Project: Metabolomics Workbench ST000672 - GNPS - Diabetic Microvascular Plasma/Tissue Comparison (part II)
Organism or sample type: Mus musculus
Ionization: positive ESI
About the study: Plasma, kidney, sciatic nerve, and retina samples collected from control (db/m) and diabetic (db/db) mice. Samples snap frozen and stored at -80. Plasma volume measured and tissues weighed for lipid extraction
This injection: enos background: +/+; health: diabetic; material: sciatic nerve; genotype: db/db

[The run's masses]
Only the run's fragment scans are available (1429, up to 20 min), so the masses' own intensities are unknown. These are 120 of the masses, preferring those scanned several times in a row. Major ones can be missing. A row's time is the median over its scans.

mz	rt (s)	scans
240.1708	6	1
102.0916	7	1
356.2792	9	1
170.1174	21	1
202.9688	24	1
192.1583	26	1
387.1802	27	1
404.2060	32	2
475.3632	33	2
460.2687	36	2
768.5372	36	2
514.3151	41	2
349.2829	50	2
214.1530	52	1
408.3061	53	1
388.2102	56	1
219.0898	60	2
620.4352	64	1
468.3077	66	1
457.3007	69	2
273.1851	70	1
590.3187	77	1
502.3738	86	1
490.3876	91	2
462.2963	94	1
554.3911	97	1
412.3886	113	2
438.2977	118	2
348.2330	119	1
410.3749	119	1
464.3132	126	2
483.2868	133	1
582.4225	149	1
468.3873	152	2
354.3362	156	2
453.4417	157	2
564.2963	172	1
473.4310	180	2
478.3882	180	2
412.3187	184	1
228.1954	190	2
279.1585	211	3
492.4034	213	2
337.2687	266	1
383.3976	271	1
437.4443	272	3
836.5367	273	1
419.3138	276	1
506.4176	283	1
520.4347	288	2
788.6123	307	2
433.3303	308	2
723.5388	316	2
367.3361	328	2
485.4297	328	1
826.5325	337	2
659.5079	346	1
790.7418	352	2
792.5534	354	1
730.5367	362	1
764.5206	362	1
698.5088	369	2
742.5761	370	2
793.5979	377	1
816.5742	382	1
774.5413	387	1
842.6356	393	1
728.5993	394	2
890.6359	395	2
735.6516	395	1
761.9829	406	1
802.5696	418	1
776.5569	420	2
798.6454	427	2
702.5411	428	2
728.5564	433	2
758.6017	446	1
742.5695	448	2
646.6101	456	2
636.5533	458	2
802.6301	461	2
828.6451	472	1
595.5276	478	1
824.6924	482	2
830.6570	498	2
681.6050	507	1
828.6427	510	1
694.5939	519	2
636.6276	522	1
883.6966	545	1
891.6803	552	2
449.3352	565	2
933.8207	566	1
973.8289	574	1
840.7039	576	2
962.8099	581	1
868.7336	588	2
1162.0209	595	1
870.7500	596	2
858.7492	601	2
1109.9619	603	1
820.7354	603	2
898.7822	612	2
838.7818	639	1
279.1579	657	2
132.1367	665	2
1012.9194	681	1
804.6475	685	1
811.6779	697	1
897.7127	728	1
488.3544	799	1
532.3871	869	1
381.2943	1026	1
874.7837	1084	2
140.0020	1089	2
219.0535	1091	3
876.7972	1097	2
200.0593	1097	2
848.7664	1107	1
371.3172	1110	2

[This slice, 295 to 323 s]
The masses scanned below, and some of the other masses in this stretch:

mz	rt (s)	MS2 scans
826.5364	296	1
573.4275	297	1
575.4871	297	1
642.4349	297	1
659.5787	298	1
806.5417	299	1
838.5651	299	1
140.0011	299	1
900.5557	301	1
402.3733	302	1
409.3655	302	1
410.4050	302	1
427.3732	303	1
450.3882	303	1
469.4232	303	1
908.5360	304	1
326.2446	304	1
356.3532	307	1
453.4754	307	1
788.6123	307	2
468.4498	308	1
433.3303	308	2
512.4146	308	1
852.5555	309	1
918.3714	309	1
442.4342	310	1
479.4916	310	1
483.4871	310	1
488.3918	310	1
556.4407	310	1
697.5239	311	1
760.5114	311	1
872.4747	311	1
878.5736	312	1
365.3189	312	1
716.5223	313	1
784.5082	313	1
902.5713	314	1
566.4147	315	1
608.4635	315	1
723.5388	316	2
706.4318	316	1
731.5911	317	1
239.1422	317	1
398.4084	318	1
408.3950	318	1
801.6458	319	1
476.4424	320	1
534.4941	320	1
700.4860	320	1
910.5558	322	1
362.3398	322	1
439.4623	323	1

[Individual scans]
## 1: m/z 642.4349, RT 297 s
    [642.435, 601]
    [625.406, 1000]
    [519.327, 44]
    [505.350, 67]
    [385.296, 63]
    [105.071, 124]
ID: Tentative composition C38H60NO7+. (p = 0.51).
Annotated peaks: 105.071 C8H9+ | 385.296 C22H41O5+ | 505.350 C30H49O6+ | 625.406 C38H57O7+ loss of NH3 | 642.435 precursor
Possible structures for C38H56O7 [M+NH4]+ (probability): CCCCCCCCCCCCCCCC(=O)OCC(O)C1OC(c2ccc(C)cc2)OC2COC(c3ccc(C)cc3)OC21 (in silico): 0.10 | something else: 0.90

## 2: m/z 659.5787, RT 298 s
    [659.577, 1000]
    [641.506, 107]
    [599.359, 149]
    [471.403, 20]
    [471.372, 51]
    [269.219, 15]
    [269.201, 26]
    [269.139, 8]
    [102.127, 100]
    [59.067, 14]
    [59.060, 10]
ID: Fragments with one fitting formula: 102.127 C6H16N+, 59.060 C2H7N2+.

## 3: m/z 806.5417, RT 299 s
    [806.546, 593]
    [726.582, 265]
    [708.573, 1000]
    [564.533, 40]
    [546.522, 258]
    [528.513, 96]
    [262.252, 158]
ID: Composition C42H80NO11S+; not identified further.

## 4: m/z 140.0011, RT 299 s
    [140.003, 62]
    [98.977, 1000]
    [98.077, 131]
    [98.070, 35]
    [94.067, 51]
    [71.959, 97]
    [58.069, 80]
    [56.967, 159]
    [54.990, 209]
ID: Likely inorganic or metal-containing ion. (p = 0.80)

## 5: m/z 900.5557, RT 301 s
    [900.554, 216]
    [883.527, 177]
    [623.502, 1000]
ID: C47H83NO13P+; most likely C47H79O13P as [M+NH4]+. No structure assigned. (p = 0.90). Class: Glycerophospholipids.
Annotated peaks: 883.527 C47H80O13P+ loss of NH3 | 900.554 precursor

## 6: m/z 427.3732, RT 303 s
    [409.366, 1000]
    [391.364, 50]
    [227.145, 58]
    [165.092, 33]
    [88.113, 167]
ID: Tentative composition C26H51O4+. This scan alone may not settle the call. (p = 0.52).
Annotated peaks: 409.366 C26H49O3+ loss of H2O

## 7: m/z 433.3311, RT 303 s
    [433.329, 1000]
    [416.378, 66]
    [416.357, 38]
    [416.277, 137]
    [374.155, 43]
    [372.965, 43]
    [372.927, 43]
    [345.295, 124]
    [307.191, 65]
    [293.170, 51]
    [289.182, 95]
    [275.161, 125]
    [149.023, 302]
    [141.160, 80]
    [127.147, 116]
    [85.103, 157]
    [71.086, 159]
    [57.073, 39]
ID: Composition C27H45O4+; not identified further. This scan alone may not settle the call.

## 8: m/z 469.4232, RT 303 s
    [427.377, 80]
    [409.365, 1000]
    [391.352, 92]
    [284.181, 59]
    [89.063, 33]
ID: Formula candidates: C29H57O4+, score 0.80. If right, neutral C29H56O4, [M+H]+. If C29H57O4+: assigned ions: 427.377 C26H51O4+, 409.365 C26H49O3+.

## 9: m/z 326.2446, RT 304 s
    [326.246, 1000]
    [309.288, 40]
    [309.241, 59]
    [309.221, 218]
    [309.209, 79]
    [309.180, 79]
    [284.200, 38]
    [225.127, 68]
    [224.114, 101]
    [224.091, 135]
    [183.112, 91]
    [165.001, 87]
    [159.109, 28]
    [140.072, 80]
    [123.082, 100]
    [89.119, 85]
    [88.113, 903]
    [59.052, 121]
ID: Mass differences fit NH3 to 309.221. Fragments with one fitting formula: 140.072 C7H10NO2+, 88.113 C5H14N+. Formula candidates: C15H37NO4P+, score 0.24; C17H32N3O3+, score 0.23; C22H32NO+, score 0.21.

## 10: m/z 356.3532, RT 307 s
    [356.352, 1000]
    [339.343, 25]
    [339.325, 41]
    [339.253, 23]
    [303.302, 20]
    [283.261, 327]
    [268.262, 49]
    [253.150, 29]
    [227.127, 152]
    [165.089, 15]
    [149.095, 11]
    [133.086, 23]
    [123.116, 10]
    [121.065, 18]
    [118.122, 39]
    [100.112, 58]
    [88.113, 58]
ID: Tentative composition C22H46NO2+. This scan alone may not settle the call.

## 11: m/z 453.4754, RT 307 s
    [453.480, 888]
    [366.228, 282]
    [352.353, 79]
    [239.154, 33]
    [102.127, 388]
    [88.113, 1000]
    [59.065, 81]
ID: Tentative composition C29H61N2O+. This scan alone may not settle the call. (p = 0.69).
Annotated peaks: 88.113 C5H14N+ | 102.127 C6H16N+ | 453.480 precursor

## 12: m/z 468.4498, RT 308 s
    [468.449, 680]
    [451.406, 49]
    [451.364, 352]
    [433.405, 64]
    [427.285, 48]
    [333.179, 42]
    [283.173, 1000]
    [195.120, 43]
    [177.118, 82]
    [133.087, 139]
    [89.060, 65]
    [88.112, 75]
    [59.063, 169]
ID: Fragments with one fitting formula: 89.060 C4H9O2+, 88.112 C5H14N+.

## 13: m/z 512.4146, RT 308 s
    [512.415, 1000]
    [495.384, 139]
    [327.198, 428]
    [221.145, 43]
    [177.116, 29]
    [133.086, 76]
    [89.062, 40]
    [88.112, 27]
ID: Tentative composition C26H58NO8+. This scan alone may not settle the call.

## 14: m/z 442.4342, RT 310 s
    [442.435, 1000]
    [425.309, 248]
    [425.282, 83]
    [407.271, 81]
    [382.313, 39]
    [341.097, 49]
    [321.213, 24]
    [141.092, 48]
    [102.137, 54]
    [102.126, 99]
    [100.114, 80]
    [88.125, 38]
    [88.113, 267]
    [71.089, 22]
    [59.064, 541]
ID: Fragments with one fitting formula: 141.092 C8H13O2+, 88.113 C5H14N+.

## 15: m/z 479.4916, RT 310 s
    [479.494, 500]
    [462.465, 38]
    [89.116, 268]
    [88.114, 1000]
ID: Composition C31H63N2O+; not identified further. This scan alone may not settle the call.

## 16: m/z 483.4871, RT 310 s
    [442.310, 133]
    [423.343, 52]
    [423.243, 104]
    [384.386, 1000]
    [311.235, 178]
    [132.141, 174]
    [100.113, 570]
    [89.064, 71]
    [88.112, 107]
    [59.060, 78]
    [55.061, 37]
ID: Formula candidates: C30H63N2O2+, score 0.57. If right, neutral C30H62N2O2, [M+H]+. If C30H63N2O2+: peaks explained: 384.386 C24H50NO2+, 100.113 C6H14N+, 88.112 C5H14N+, 59.060 C2H7N2+.

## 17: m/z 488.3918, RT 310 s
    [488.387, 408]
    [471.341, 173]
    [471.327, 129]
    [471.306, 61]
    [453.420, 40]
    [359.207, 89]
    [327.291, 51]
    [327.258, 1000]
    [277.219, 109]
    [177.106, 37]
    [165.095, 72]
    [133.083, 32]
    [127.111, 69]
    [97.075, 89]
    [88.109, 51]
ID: Composition C27H54NO6+; not identified further. This scan alone may not settle the call.

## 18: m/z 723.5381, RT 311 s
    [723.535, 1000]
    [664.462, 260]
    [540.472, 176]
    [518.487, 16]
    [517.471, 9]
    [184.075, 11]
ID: Composition C39H77N2NaO6P+; not identified further.

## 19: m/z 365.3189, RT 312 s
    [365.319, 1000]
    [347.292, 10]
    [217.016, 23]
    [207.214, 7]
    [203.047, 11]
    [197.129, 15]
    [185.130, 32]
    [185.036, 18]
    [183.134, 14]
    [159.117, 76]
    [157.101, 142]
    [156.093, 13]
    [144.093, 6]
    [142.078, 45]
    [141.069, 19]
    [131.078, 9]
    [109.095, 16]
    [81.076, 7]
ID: Formula candidates: C27H41+, score 0.77. If C27H41+: assigned ions: 159.117 C12H15+, 157.101 C12H13+, 141.069 C11H9+.

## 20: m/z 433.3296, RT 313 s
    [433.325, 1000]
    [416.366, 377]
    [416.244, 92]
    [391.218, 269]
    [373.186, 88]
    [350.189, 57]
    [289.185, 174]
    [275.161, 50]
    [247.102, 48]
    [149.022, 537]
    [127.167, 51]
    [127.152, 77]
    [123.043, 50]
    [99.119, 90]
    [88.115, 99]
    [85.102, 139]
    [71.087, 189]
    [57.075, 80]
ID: Composition C27H45O4+; not identified further. This scan alone may not settle the call.

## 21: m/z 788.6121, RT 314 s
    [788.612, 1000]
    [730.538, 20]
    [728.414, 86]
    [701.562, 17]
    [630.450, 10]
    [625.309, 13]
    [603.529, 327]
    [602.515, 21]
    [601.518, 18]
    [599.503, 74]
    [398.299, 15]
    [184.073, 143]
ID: Tentative composition C44H87NO8P+.

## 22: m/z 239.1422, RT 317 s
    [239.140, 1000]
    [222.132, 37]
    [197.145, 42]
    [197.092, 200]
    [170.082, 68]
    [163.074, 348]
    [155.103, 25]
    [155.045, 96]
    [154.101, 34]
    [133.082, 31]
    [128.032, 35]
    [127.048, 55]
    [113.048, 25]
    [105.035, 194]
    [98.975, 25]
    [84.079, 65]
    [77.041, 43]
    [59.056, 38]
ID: Not annotated.

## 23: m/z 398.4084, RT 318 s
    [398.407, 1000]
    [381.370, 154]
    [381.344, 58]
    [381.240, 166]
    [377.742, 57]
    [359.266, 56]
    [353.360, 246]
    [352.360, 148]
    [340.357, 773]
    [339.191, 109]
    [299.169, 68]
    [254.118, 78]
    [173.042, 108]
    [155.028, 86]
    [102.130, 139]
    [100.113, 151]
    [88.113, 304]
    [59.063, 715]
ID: Fragments with one fitting formula: 100.113 C6H14N+, 88.113 C5H14N+.

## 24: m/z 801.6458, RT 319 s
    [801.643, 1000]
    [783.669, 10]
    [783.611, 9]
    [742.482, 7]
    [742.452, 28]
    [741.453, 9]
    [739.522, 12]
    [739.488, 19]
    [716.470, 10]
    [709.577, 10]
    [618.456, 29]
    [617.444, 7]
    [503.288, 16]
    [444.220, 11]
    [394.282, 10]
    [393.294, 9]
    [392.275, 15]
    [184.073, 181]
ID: Tentative composition C45H90N2O7P+. (p = 0.72).
Annotated peaks: 184.073 C5H15NO4P+ | 801.643 precursor

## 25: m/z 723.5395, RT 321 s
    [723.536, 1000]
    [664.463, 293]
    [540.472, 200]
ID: Tentatively the lipid SM 34:2;O2 (C39H77N2O6P, [M+Na]+). (p = 0.56).
Annotated peaks: 664.463 C36H68NNaO6P+ loss of C3H9N | 723.536 precursor

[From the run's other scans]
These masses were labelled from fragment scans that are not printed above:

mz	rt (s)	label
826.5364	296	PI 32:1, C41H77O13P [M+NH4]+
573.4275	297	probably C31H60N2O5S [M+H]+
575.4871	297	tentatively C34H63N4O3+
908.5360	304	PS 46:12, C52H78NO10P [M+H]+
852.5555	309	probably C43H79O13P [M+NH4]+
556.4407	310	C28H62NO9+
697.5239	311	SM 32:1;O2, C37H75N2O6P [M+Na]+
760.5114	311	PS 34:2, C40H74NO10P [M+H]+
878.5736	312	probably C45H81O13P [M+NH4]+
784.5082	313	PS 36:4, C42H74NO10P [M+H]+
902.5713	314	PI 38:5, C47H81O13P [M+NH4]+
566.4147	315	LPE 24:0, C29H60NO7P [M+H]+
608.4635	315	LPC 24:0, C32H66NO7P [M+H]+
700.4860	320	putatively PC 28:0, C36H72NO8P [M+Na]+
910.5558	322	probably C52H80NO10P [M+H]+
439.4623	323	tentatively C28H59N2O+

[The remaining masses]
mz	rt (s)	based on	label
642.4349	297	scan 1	tentatively C38H60NO7+
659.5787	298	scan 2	unknown
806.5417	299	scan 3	probably C42H80NO11S+
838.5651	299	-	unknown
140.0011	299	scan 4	probably an inorganic or metal-containing ion
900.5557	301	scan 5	probably C47H79O13P [M+NH4]+
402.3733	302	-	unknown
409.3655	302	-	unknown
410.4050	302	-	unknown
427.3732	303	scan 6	tentatively C26H51O4+
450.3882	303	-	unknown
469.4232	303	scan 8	unknown
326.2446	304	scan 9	unknown
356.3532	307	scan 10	tentatively C22H46NO2+
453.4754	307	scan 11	tentatively C29H61N2O+
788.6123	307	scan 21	tentatively C44H87NO8P+
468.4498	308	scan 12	unknown
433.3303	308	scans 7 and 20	probably C27H45O4+
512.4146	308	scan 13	tentatively C26H58NO8+
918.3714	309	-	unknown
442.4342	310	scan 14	unknown
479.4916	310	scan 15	probably C31H63N2O+
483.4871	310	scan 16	unknown
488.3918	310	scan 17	probably C27H54NO6+
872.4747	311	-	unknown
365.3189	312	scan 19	unknown
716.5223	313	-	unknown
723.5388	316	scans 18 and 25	tentatively SM 34:2;O2, C39H77N2O6P [M+Na]+
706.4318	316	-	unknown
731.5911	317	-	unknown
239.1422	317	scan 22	unknown
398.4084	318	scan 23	unknown
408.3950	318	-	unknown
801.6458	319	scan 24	tentatively C45H90N2O7P+
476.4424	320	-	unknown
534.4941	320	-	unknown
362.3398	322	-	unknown